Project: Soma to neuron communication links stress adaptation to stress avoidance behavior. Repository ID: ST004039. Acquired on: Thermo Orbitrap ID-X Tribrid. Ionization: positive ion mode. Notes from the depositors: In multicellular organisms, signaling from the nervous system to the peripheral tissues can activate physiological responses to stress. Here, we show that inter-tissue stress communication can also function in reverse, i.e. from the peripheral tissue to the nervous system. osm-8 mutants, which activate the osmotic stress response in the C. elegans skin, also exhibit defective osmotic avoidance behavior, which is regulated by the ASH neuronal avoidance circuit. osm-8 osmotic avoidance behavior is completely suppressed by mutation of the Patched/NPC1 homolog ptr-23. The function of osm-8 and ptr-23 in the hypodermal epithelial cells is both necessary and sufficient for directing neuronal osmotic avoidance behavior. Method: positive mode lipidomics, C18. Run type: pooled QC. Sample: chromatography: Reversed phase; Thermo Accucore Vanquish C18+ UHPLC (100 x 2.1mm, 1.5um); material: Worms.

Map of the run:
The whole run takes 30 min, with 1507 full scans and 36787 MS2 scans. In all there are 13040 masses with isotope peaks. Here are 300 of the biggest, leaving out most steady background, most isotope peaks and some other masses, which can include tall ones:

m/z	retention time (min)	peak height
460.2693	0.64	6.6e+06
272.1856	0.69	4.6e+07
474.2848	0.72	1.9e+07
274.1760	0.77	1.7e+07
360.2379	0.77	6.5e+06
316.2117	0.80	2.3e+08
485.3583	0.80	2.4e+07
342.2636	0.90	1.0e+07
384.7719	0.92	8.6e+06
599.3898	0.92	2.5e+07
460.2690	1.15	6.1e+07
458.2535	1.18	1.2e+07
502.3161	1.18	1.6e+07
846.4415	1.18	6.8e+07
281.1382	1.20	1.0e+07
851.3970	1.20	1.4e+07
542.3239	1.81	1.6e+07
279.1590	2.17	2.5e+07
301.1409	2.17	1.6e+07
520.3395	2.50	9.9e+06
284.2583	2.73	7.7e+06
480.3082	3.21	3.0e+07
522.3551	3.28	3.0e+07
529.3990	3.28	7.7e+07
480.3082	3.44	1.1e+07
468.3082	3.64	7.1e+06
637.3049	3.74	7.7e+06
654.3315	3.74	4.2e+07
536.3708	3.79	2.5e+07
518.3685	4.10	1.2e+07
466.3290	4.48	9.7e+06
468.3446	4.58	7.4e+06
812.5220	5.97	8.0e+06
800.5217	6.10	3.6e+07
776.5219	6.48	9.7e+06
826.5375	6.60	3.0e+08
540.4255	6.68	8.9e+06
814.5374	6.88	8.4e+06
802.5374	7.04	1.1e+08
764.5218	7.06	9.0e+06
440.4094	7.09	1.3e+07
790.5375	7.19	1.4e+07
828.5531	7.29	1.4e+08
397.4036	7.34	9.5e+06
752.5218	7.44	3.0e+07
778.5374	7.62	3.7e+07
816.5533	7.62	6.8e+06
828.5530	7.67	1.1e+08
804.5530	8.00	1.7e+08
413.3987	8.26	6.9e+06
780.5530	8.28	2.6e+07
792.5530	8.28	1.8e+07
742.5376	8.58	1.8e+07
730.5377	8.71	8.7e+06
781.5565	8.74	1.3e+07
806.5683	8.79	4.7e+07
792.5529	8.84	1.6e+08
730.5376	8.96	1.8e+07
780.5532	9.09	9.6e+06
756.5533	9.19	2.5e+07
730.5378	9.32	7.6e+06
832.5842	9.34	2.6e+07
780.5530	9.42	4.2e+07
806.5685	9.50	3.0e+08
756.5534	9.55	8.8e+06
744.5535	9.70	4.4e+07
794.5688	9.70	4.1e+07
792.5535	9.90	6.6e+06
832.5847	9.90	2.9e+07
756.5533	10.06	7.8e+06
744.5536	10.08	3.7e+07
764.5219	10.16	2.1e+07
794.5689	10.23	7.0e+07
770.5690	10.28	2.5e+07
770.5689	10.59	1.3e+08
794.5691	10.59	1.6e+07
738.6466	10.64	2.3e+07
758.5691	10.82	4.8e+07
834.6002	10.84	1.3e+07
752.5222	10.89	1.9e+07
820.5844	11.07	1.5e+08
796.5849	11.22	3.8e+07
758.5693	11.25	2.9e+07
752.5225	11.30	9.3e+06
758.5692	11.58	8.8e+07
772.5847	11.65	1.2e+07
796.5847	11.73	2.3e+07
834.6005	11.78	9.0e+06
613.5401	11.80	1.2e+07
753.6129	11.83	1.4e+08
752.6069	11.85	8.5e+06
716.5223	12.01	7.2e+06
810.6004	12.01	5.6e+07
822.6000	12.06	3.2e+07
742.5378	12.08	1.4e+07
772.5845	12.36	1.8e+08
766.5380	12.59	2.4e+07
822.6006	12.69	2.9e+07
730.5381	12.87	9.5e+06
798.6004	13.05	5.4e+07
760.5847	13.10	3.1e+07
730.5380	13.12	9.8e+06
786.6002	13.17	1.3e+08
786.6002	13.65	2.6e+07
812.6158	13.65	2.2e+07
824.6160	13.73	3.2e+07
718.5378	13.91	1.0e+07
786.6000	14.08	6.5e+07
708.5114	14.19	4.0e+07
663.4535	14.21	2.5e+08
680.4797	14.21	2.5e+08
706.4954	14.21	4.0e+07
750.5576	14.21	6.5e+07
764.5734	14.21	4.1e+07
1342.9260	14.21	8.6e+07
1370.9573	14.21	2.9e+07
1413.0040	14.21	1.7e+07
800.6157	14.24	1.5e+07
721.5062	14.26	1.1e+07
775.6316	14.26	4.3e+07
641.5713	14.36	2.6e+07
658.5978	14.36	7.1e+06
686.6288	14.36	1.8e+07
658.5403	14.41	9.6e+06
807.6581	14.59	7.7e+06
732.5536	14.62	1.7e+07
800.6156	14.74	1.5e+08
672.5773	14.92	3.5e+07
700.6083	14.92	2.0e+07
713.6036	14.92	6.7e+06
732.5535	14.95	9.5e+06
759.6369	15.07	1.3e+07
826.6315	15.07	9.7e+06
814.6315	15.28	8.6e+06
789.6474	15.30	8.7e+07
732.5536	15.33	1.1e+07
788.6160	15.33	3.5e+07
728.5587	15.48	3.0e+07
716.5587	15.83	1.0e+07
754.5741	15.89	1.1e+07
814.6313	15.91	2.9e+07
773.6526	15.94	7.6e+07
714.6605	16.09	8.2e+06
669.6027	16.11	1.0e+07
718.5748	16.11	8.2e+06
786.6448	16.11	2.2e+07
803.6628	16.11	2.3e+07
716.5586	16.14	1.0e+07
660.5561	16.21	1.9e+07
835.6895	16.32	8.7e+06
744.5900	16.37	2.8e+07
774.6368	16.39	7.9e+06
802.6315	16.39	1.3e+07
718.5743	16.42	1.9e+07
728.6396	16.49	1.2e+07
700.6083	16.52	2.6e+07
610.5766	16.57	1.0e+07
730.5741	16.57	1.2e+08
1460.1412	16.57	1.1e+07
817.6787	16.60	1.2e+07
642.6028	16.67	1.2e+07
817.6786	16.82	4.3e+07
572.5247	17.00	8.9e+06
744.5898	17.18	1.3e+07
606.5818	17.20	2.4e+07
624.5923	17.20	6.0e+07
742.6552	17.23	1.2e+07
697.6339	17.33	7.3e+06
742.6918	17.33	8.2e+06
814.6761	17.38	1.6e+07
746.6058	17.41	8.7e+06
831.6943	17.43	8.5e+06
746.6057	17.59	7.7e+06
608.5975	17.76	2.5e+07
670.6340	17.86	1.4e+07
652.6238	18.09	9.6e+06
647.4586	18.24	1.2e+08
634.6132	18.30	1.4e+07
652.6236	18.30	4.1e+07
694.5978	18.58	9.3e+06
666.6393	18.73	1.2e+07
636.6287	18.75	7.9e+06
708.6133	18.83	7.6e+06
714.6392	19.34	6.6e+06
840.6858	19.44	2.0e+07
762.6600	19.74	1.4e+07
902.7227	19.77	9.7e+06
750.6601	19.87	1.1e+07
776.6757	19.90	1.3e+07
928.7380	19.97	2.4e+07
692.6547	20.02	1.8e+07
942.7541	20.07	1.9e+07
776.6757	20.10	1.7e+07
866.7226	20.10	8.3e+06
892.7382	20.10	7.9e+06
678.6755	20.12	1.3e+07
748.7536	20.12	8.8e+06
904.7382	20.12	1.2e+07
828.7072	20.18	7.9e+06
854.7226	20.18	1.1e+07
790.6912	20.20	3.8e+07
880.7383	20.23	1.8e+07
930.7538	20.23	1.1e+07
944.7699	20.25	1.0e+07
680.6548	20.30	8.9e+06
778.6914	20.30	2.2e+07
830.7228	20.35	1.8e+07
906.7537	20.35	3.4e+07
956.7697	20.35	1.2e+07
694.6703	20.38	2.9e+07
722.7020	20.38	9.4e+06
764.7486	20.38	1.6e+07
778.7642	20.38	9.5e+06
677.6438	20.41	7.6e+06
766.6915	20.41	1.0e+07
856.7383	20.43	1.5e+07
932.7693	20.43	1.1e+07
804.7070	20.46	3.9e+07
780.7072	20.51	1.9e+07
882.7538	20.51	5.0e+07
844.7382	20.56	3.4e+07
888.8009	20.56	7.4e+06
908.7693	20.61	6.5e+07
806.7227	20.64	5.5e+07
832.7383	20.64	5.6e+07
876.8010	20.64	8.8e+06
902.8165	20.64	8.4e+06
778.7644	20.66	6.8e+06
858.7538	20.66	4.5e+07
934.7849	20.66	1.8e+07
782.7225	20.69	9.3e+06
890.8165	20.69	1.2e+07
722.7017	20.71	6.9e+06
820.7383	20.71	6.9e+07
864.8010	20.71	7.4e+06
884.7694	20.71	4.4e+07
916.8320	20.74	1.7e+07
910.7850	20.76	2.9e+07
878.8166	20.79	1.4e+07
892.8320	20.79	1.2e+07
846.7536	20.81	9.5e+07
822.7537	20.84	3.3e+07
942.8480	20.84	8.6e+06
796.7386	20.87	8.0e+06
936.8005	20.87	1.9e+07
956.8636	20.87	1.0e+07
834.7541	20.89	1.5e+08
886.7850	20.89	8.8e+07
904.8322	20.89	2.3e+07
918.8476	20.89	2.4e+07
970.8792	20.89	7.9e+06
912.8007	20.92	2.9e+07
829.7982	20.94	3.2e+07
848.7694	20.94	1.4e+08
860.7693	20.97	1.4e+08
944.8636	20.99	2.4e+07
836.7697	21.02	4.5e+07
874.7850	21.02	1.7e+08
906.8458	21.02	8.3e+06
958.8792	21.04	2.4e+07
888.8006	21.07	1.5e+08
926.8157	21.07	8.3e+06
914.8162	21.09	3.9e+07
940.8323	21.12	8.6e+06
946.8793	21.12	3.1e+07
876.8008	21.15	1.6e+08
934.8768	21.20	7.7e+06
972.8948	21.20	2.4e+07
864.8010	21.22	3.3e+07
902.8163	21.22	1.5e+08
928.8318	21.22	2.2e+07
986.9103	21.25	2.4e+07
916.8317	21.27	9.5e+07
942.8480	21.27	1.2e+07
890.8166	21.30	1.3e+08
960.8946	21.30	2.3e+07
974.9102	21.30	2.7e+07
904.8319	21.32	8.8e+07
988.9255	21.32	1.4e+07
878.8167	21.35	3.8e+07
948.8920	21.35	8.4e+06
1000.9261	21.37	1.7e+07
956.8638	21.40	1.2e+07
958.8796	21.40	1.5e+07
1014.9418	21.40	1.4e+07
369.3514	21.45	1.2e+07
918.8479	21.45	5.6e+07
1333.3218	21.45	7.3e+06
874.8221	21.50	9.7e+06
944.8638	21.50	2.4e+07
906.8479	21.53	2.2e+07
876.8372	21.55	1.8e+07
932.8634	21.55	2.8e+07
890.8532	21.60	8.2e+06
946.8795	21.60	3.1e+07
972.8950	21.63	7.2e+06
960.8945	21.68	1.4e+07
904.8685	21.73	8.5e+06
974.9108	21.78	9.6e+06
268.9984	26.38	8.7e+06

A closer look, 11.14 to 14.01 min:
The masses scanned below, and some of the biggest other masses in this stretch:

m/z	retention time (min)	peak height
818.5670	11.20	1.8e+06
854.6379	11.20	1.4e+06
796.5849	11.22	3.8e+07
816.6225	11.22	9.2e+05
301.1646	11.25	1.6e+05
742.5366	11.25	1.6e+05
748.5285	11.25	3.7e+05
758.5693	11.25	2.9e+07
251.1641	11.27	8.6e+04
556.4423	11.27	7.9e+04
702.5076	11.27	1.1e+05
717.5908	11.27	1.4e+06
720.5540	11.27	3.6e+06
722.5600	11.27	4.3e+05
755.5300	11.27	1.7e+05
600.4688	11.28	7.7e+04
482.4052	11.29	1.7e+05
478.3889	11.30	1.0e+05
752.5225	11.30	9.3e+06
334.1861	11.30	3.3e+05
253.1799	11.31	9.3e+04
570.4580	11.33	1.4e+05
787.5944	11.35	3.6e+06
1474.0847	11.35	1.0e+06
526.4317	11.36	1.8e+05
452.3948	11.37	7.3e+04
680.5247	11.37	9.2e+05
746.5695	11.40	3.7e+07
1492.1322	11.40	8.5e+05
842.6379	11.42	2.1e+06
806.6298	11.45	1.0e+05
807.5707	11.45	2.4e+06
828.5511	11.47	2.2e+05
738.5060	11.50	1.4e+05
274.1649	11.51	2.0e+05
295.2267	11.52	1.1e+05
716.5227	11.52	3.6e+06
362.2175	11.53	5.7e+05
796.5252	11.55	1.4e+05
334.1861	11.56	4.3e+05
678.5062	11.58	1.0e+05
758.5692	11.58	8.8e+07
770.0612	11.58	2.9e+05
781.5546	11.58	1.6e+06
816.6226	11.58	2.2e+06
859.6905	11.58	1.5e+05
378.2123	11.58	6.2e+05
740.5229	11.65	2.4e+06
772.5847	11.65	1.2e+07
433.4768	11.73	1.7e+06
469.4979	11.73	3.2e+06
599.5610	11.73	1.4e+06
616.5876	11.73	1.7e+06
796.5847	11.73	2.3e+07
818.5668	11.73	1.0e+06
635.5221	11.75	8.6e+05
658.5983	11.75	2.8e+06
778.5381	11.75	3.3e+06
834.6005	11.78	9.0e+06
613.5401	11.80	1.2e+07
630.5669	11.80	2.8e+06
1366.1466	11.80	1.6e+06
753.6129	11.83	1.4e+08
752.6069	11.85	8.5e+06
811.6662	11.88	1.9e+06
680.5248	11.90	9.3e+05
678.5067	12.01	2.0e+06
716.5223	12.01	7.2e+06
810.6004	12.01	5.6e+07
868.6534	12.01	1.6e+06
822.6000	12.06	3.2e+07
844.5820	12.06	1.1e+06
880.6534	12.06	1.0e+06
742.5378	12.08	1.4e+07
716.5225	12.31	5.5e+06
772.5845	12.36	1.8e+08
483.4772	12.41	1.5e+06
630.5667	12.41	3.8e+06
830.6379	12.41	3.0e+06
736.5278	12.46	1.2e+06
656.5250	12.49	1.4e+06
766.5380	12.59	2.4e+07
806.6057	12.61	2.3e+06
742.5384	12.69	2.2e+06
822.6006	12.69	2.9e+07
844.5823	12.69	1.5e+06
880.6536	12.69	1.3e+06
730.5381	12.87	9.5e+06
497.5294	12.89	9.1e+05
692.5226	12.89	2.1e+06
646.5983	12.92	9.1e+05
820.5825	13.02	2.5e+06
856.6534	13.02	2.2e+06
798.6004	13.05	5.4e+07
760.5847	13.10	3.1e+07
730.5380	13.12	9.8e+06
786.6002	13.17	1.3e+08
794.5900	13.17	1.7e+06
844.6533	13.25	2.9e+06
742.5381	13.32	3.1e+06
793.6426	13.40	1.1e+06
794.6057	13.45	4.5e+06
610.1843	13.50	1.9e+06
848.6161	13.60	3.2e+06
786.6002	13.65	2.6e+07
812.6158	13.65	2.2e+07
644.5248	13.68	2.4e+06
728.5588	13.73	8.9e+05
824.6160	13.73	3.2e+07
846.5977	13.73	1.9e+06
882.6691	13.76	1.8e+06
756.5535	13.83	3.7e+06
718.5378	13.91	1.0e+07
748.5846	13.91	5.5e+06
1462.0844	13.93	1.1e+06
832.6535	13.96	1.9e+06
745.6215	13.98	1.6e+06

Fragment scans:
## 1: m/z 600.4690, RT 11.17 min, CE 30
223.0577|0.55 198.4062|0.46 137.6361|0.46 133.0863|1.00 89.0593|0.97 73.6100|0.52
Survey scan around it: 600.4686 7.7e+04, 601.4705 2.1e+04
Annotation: Composition C30H66NO10+; not identified further. A better scan would help confirm this. Much of the strong signal is not assigned to this ion.

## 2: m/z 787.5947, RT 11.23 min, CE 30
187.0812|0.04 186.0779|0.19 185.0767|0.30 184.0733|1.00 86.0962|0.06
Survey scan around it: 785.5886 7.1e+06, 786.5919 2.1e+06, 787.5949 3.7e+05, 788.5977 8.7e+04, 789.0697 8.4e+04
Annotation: Tentatively the lipid PC 33:1 (C41H80NO8P, [M+CH3CN+H]+). This ion alone may not settle the call.
Peak assignments: 184.0733 C5H15NO4P+ | 86.0962 C5H12N+

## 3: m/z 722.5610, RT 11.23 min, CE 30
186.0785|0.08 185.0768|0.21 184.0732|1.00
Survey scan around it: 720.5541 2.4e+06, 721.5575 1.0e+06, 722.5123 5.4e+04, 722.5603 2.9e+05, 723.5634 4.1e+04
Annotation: Lipid PC 31:0 (C39H78NO8P, [M+H]+); chains and positions are not fixed. What was isolated is the M+2 isotope of that ion.

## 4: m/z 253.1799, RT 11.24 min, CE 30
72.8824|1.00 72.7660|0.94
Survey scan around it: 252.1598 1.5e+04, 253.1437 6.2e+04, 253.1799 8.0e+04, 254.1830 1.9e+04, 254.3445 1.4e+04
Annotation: Best ion formula, uncertain: C15H25O3+. A better scan would help confirm this. Much of the strong signal is not assigned to this ion.

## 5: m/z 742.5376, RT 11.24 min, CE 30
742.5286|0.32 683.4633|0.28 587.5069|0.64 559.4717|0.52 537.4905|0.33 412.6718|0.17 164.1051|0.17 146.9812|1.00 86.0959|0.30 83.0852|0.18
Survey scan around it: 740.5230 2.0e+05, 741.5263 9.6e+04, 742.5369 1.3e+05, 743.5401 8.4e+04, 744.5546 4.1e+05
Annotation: Best ion formula, uncertain: C39H78NNaO8P+.
Peak assignments: 742.5286 C39H78NNaO8P+ precursor | 559.4717 C36H63O4+ | 537.4905 C37H63NO+• | 164.1051 C8H15NNaO+ | 146.9812 C2H5NaO4P+ | 86.0959 C5H12N+ | 83.0852 C6H11+

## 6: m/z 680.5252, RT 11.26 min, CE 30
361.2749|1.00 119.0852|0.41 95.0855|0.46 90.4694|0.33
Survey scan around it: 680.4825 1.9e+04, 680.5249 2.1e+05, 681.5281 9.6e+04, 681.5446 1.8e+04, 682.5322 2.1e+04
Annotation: Composition C43H70NO5+; not identified further. Likely class: Glycerolipids. A better scan would help confirm this.
Peak assignments: 361.2749 C26H35N+• | 119.0852 C9H11+ | 95.0855 C7H11+

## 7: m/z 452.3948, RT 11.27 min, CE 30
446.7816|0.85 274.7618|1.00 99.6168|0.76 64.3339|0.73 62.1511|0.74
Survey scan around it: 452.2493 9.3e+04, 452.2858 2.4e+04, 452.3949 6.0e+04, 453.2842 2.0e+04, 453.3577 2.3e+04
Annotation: Best ion formula, uncertain: C24H54NO6+. A better scan would help confirm this. Much of the strong signal is not assigned to this ion. The spectrum may be mixed.

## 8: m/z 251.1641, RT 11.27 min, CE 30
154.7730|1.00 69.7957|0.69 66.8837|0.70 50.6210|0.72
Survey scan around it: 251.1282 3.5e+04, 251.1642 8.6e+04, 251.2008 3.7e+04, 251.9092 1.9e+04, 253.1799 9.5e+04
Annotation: Best ion formula, uncertain: C15H23O3+. A better scan would help confirm this. Much of the strong signal is not assigned to this ion. The spectrum may be mixed.

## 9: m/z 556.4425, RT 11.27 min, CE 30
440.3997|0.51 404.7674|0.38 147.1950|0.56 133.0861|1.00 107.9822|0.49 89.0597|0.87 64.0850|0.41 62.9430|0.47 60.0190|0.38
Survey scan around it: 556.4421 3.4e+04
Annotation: Composition C28H62NO9+; not identified further. A better scan would help confirm this. Much of the strong signal is not assigned to this ion.

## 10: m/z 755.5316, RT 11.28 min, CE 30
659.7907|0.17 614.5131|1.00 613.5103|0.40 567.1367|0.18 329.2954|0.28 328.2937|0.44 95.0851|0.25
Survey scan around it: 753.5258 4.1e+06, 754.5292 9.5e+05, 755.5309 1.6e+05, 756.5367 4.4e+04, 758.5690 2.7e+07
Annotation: Neutral losses: C2H8NO4P to 614.5131. Small ions: 95.0851 C7H11+.

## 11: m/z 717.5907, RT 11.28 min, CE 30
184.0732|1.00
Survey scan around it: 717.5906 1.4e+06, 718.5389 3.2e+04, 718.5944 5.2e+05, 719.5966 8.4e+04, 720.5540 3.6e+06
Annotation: C40H82N2O6P+; most likely C40H81N2O6P as [M+H]+. No structure assigned.
Peak assignments: 184.0732 C5H15NO4P+

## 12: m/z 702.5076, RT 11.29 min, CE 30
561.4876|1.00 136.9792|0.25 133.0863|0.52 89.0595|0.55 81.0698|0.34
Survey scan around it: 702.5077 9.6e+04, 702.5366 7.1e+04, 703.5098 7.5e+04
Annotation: Best ion formula, uncertain: C38H73NO8P+. A better scan would help confirm this.
Peak assignments: 561.4876 C36H65O4+ | 81.0698 C6H9+

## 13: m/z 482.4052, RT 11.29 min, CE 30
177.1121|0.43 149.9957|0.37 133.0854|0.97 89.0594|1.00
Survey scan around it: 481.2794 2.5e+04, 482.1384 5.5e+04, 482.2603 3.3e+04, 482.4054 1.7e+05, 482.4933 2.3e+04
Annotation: C25H56NO7+; most likely C25H52O7 as [M+NH4]+. No structure assigned. Likely class: Organooxygen compounds. A better scan would help confirm this.

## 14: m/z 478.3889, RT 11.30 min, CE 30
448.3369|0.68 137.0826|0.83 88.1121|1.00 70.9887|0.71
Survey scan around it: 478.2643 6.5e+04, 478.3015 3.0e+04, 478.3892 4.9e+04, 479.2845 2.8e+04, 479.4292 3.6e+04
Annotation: Best ion formula, uncertain: C29H52NO4+. Likely class: Steroids and steroid derivatives. The spectrum may be mixed.
Peak assignments: 137.0826 C8H11NO+• | 88.1121 C5H14N+

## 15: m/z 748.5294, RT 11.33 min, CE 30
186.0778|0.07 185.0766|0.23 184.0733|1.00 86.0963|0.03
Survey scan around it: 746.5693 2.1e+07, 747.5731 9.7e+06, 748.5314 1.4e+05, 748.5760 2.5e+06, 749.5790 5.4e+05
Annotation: Best ion formula, uncertain: C43H75NO7P+. The spectrum may be mixed.
Peak assignments: 184.0733 C5H15NO4P+

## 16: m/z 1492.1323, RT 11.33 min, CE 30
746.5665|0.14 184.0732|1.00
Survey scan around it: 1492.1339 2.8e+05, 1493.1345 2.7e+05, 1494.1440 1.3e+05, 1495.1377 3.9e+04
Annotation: Probably PC 33:1, C41H80NO8P, as [2M+H]+. This ion alone may not settle the call.
Peak assignments: 184.0732 C5H15NO4P+

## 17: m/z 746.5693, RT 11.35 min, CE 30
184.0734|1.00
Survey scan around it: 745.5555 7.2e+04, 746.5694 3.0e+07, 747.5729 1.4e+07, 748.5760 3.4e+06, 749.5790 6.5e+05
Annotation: Comes out with scan 16, and together they fit one molecule, C41H80NO8P, as [2M+H]+ there and [M+H]+ here. The ion is then C41H81NO8P+.
Peak assignments: 184.0734 C5H15NO4P+

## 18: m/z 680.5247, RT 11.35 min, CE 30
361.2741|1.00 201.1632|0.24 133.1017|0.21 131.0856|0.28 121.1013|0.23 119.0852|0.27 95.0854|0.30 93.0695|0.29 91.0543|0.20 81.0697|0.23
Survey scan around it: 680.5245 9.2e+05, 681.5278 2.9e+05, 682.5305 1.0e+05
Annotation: Best ion formula, uncertain: C43H70NO5+.
Peak assignments: 361.2741 C23H37O3+ | 201.1632 C15H21+ | 133.1017 C10H13+ | 131.0856 C10H11+ | 121.1013 C9H13+ | 119.0852 C9H11+ | 95.0854 C7H11+ | 93.0695 C7H9+ | 91.0543 C7H7+ | 81.0697 C6H9+

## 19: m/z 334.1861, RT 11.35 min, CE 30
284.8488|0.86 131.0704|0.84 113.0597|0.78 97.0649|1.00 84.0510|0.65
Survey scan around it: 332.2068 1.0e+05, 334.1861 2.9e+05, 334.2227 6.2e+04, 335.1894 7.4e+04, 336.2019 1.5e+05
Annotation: Best ion formula, uncertain: C15H28NO7+. A better scan would help confirm this.
Peak assignments: 131.0704 C6H11O3+ | 113.0597 C6H9O2+ | 97.0649 C6H9O+

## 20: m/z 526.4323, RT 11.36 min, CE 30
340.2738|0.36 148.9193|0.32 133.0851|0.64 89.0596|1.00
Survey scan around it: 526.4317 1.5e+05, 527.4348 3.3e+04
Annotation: C27H60NO8+; most likely C27H56O8 as [M+NH4]+. No structure assigned. A better scan would help confirm this.
Structure candidates for C27H56O8 [M+NH4]+, most likely first: CCCCCCCCCCCCCOCCOCCOCCOCCOCCOCCOCCO, p=0.21 | CCCCCCCCCCCC(C)OCCOCCOCCOCCOCCOCCOCCO (in silico), p=0.05 | other, p=0.74

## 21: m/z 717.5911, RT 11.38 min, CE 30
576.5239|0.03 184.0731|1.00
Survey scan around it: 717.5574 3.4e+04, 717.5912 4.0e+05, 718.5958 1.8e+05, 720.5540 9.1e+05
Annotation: Probably SM 35:1;O2, C40H81N2O6P, as [M+H]+.
Peak assignments: 184.0731 C5H15NO4P+

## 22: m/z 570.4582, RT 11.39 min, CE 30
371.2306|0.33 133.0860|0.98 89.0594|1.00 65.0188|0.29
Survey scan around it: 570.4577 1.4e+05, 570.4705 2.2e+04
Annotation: C29H64NO9+; most likely C29H60O9 as [M+NH4]+. No structure assigned. A better scan would help confirm this.
Peak assignments: 133.0860 C6H13O3+ | 89.0594 C4H9O2+
Structure candidates for C29H60O9 [M+NH4]+, most likely first: CCCCCCCCCCCCCOCCOCCOCCOCCOCCOCCOCCOCCO, p=0.29 | CC(C)CCCCCCCCCCOCCOCCOCCOCCOCCOCCOCCOCCO, p=0.04 | CCCCCCCCCCCCOCC(C)OCCOCCOCCOCCOCCOCCOCCO, p=0.03 | other, p=0.64

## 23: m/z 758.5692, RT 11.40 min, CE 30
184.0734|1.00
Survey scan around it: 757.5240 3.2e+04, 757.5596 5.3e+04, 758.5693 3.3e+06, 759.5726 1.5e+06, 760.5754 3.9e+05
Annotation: Lipid PC 34:2 (C42H80NO8P, [M+H]+); chains and positions are not fixed.
Peak assignments: 184.0734 C5H15NO4P+

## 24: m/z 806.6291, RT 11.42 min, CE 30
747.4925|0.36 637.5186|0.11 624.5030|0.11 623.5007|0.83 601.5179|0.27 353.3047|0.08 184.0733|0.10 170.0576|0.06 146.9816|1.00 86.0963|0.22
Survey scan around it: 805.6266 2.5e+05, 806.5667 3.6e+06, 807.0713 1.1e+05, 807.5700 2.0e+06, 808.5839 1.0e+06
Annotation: Small ions: 86.0963 C5H12N+. The spectrum may be mixed.

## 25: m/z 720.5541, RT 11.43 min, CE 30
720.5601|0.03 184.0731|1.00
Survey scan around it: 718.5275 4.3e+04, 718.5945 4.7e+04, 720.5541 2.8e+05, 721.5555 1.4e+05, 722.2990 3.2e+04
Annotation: Lipid: PC 31:0 (C39H78NO8P, [M+H]+). Only the total of carbons and double bonds is known.
Peak assignments: 720.5601 C39H79NO8P+ precursor | 184.0731 C5H15NO4P+

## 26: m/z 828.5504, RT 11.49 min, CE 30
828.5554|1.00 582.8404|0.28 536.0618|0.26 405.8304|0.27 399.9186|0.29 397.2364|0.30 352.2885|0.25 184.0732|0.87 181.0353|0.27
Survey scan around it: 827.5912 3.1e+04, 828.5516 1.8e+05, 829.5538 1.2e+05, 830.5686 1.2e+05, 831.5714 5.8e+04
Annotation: phosphatidylcholine; PC 40:9; C48H78NO8P; [M+H]+. Sum composition; the individual chains are not resolved.
Peak assignments: 828.5554 C48H79NO8P+ precursor | 397.2364 C25H33O4+ | 184.0732 C5H15NO4P+

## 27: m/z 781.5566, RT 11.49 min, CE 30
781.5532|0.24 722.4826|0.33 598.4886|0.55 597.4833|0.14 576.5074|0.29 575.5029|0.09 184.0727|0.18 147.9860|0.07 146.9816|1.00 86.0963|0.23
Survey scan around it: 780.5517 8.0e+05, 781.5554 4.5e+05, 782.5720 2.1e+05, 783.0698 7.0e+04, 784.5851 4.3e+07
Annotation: Probably PC 34:2, C42H80NO8P, as [M+Na]+. What was isolated is the M+1 isotope of that ion.

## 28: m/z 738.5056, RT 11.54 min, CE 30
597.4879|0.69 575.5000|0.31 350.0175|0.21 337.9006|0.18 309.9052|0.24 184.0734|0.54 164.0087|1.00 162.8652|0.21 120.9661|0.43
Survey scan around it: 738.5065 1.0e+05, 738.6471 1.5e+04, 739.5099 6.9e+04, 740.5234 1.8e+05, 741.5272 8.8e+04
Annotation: Composition C39H74NNaO8P+; not identified further.
Peak assignments: 575.5000 C35H68NaO4+ | 164.0087 C2H8NNaO4P+

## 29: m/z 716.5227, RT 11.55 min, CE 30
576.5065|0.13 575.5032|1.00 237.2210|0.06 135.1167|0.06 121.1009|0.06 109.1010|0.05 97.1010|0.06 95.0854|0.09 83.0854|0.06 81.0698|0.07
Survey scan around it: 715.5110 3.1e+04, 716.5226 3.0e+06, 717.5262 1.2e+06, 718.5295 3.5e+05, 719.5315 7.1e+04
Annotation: Level 3: PE 34:2 | C39H74NO8P | [M+H]+.
Peak assignments: 575.5032 C37H67O4+ | 237.2210 C16H29O+ | 135.1167 C10H15+ | 121.1009 C9H13+ | 109.1010 C8H13+ | 97.1010 C7H13+ | 95.0854 C7H11+ | 83.0854 C6H11+ | 81.0698 C6H9+

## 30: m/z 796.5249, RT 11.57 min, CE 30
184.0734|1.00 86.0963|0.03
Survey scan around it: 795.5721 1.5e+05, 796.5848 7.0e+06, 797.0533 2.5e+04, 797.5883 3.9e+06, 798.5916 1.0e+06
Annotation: Appears at about the same time as scan 23, and the two masses fit one molecule, C42H80NO8P, as [M+H]+ there and [M+K]+ here. Lipid PC 34:2 (C42H80NO8P, [M+K]+); chains and positions are not fixed. This ion alone may not settle the call.

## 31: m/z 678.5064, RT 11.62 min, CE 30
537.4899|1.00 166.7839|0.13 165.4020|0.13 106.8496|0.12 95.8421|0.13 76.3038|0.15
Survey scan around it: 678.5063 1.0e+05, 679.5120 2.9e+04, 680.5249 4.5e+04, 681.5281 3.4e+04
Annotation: Best ion formula, uncertain: C36H73NO8P+. A better scan would help confirm this.

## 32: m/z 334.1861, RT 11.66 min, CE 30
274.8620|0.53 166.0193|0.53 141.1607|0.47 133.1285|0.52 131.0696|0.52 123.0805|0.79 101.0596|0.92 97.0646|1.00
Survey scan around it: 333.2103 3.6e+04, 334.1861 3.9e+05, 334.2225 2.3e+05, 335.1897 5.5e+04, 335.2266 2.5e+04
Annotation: Best ion formula, uncertain: C15H28NO7+. A better scan would help confirm this.
Peak assignments: 131.0696 C6H11O3+ | 123.0805 C8H11O+ | 101.0596 C5H9O2+ | 97.0646 C6H9O+

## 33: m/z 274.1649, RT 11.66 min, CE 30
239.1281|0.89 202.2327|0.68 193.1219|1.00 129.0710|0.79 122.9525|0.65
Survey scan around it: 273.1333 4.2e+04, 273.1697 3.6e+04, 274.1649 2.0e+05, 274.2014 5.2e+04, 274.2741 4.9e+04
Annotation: Best ion formula, uncertain: C13H24NO5+. A better scan would help confirm this.

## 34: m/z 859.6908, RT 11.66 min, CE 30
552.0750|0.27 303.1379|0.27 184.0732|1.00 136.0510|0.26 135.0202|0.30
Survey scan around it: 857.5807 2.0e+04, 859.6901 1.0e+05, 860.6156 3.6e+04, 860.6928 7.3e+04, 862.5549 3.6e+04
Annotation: C48H96N2O8P+; most likely C48H92NO8P as [M+NH4]+. No structure assigned. A better scan would help confirm this.
Peak assignments: 303.1379 C21H19O2+ | 184.0732 C5H15NO4P+ | 135.0202 C4H8O3P+

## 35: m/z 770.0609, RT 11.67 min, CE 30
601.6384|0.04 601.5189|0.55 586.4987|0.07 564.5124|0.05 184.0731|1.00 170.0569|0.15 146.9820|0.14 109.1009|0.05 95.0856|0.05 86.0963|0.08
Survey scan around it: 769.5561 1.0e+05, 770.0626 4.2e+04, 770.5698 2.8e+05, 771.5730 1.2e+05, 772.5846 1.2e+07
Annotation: Small ions: 95.0856 C7H11+, 86.0963 C5H12N+. The spectrum may be mixed.

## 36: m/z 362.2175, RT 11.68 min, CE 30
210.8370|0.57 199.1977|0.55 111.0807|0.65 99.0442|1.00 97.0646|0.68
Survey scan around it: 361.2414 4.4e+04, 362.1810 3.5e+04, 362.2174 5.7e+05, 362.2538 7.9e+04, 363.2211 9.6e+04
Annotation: Best ion formula, uncertain: C17H32NO7+. A better scan would help confirm this.
Peak assignments: 111.0807 C7H11O+ | 99.0442 C5H7O2+ | 97.0646 C6H9O+
Structure candidates for C17H28O7 [M+NH4]+, most likely first: [6-oxo-6-(2-prop-2-enoyloxyethoxy)hexyl] 6-hydroxyhexanoate, C=CC(=O)OCCOC(=O)CCCCCOC(=O)CCCCCO, p=0.15 | other, p=0.85

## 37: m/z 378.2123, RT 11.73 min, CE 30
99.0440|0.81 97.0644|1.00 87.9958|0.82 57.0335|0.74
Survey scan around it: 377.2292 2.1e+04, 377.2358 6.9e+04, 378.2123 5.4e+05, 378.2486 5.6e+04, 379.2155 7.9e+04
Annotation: Best ion formula, uncertain: C17H32NO8+. A better scan would help confirm this.
Peak assignments: 99.0440 C5H7O2+ | 97.0644 C6H9O+ | 57.0335 C3H5O+

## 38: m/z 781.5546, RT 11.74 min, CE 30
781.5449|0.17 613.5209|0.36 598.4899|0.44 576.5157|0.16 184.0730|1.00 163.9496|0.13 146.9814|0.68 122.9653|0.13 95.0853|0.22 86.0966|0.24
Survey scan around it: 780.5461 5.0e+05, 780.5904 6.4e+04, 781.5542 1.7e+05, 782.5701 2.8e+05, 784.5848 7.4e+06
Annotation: Composition C42H80NNaO8P+; not identified further. What was isolated is the M+1 isotope of that ion.

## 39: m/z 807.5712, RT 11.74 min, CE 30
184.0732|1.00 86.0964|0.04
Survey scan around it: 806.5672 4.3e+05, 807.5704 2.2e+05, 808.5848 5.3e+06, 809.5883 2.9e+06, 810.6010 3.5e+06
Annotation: Best ion formula, uncertain: C44H82NNaO8P+. Likely class: Glycerophospholipids. What was isolated is the M+1 isotope of that ion.

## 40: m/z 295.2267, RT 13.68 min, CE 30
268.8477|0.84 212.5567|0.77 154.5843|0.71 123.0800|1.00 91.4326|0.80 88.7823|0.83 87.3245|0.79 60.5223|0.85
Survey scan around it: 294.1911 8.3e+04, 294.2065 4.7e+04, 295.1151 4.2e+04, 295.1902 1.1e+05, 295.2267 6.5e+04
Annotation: Best ion formula, uncertain: C18H31O3+. May be an in-source fragment. Much of the strong signal is not assigned to this ion. The spectrum may be mixed.

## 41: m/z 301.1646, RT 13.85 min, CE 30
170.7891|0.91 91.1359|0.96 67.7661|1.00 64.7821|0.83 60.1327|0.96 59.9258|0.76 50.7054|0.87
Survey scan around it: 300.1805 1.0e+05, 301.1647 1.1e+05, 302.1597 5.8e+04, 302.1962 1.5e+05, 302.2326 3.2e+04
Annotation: Composition C15H25O6+; not identified further. This ion alone may not settle the call. Much of the strong signal is not assigned to this ion.

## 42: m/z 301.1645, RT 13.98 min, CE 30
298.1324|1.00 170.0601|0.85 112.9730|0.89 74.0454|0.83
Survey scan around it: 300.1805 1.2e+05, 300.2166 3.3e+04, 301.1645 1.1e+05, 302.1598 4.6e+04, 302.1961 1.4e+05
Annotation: Best ion formula, uncertain: C15H25O6+. This ion alone may not settle the call. Much of the strong signal is not assigned to this ion.

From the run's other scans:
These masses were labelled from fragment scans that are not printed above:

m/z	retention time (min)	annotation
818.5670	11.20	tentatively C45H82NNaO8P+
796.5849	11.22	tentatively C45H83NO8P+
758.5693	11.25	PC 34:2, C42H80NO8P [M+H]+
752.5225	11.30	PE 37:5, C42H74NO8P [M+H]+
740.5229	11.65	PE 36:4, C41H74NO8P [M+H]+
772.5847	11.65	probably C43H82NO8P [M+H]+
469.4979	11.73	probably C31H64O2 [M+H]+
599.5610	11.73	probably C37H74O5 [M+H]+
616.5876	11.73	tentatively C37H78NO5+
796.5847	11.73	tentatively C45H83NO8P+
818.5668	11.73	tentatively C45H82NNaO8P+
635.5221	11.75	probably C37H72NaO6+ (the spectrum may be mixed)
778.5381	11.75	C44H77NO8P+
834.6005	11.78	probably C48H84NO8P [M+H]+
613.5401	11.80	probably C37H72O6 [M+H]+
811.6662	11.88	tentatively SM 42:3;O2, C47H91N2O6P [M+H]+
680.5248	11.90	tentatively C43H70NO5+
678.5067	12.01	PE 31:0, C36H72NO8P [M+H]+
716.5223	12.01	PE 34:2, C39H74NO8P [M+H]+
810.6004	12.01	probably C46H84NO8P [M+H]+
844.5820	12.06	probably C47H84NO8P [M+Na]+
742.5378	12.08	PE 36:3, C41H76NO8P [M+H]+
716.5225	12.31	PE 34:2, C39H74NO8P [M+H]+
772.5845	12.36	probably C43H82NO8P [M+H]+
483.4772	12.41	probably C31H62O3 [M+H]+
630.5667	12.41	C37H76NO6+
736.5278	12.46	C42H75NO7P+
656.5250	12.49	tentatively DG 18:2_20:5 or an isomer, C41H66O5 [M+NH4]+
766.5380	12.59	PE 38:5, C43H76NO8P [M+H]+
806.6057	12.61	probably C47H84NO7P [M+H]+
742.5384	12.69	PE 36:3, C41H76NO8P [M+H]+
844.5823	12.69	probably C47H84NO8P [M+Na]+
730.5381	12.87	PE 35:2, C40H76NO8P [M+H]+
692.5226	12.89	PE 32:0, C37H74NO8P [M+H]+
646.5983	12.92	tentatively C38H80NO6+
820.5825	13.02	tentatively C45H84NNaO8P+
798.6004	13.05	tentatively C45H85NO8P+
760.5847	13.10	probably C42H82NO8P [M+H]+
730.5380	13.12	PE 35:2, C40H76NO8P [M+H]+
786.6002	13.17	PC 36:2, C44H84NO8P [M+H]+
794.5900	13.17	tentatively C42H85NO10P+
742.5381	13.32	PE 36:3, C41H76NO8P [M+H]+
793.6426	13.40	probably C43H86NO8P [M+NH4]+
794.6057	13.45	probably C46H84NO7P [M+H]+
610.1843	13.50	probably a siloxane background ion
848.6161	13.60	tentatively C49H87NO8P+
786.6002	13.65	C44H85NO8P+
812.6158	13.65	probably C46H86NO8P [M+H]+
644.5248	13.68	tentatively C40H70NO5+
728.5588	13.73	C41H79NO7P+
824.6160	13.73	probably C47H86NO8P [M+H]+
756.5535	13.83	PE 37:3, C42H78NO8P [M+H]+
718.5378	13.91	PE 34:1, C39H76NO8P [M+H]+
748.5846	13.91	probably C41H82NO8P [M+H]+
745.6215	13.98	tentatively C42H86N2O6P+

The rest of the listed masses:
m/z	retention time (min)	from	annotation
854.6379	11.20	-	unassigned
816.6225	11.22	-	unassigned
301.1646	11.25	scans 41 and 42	probably C15H25O6+ (the spectrum may be mixed)
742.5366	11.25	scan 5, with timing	probably [M+Na]+ of the molecule that gives 720.5540 (PC 31:0)
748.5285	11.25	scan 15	tentatively C43H75NO7P+ (the spectrum may be mixed)
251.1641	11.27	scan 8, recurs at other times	tentatively C15H23O3+ (the spectrum may be mixed) (perhaps background, or a peak's tail)
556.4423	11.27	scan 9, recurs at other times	probably C28H62NO9+ (the spectrum may be mixed) (perhaps background, or a peak's tail)
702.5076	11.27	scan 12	tentatively C38H73NO8P+
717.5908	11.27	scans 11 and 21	likely SM 35:1;O2, C40H81N2O6P [M+H]+
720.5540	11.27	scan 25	PC 31:0, C39H78NO8P [M+H]+
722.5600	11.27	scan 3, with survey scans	probably an isotope peak of 720.5540
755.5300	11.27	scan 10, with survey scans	probably an isotope peak of 752.5225
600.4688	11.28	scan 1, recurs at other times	probably C30H66NO10+ (the spectrum may be mixed) (perhaps background, or a peak's tail)
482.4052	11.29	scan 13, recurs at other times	probably C25H52O7 [M+NH4]+ (perhaps background, or a peak's tail)
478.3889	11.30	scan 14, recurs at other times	tentatively C29H52NO4+ (the spectrum may be mixed) (perhaps background, or a peak's tail)
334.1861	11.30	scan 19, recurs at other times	tentatively C15H28NO7+ (perhaps background, or a peak's tail)
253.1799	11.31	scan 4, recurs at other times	tentatively C15H25O3+ (the spectrum may be mixed) (perhaps background, or a peak's tail)
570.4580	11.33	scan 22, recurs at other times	probably C29H60O9 [M+NH4]+ (perhaps background, or a peak's tail)
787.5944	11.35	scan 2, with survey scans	probably an isotope peak of 784.5847, and not the ion that its scan alone suggests
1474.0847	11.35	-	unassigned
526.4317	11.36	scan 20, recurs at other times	probably C27H56O8 [M+NH4]+ (perhaps background, or a peak's tail)
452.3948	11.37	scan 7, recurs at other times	tentatively C24H54NO6+ (the spectrum may be mixed) (perhaps background, or a peak's tail)
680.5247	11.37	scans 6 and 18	probably C43H70NO5+
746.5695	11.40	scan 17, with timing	probably [M+H]+ of the molecule that gives 1492.1322 (likely PC 33:1)
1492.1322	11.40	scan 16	likely PC 33:1, C41H80NO8P [2M+H]+
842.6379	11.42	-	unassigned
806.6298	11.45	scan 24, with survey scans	probably an isotope peak of 804.6225
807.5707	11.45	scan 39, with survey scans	probably an isotope peak of 806.5673
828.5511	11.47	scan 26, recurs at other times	PC 40:9, C48H78NO8P [M+H]+ (perhaps background, or a peak's tail)
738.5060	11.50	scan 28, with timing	probably [M+Na]+ of the molecule that gives 716.5227 (PE 34:2)
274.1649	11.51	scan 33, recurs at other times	tentatively C13H24NO5+ (perhaps background, or a peak's tail)
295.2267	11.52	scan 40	tentatively C18H31O3+ (the spectrum may be mixed)
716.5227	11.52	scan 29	PE 34:2, C39H74NO8P [M+H]+
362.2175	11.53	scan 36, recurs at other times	tentatively C17H32NO7+ (perhaps background, or a peak's tail)
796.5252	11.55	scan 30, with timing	probably [M+K]+ of the molecule that gives 758.5692 (PC 34:2)
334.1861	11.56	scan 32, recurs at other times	tentatively C15H28NO7+ (perhaps background, or a peak's tail)
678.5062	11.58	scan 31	tentatively C36H73NO8P+
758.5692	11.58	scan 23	PC 34:2, C42H80NO8P [M+H]+
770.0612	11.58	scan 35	unassigned
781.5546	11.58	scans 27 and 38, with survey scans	probably an isotope peak of 780.5513
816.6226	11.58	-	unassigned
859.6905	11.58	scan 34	probably C48H92NO8P [M+NH4]+
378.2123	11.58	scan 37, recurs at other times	tentatively C17H32NO8+ (perhaps background, or a peak's tail)
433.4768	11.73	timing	probably [M+H-2H2O]+ of the molecule that gives 469.4979 (C31H64O2)
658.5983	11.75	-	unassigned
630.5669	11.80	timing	probably [M+NH4]+ of the molecule that gives 613.5401 (C37H72O6)
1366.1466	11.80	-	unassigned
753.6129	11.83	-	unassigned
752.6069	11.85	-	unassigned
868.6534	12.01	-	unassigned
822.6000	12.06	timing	probably [M+H]+ of the molecule that gives 844.5820 (C47H84NO8P)
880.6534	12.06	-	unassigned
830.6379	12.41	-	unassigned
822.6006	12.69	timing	probably [M+H]+ of the molecule that gives 844.5823 (C47H84NO8P)
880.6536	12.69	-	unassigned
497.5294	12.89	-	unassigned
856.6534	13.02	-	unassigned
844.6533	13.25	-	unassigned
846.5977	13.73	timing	probably [M+Na]+ of the molecule that gives 824.6160 (C47H86NO8P)
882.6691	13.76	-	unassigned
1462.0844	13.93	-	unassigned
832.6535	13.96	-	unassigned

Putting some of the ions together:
- At 11.27 min, 2 masses probably come from one molecule, PC 31:0 (C39H78NO8P): 720.5540 [M+H]+ and 742.5366 [M+Na]+.
- At 11.40 min, 2 masses probably come from one molecule, likely PC 33:1 (C41H80NO8P): 1492.1322 [2M+H]+ and 746.5695 [M+H]+.
- At 11.52 min, 2 masses probably come from one molecule, PE 34:2 (C39H74NO8P): 716.5227 [M+H]+ and 738.5060 [M+Na]+.
- At 11.58 min, 2 masses probably come from one molecule, PC 34:2 (C42H80NO8P): 758.5692 [M+H]+ and 796.5252 [M+K]+.
- At 11.73 min, 2 masses probably come from one molecule, C31H64O2: 469.4979 [M+H]+ and 433.4768 [M+H-2H2O]+.
- At 11.80 min, 2 masses probably come from one molecule, C37H72O6: 613.5401 [M+H]+ and 630.5669 [M+NH4]+.
- At 12.06 min, 2 masses probably come from one molecule, C47H84NO8P: 844.5820 [M+Na]+ and 822.6000 [M+H]+.
- At 12.69 min, 2 masses probably come from one molecule, C47H84NO8P: 844.5823 [M+Na]+ and 822.6006 [M+H]+.
- At 13.73 min, 2 masses probably come from one molecule, C47H86NO8P: 824.6160 [M+H]+ and 846.5977 [M+Na]+.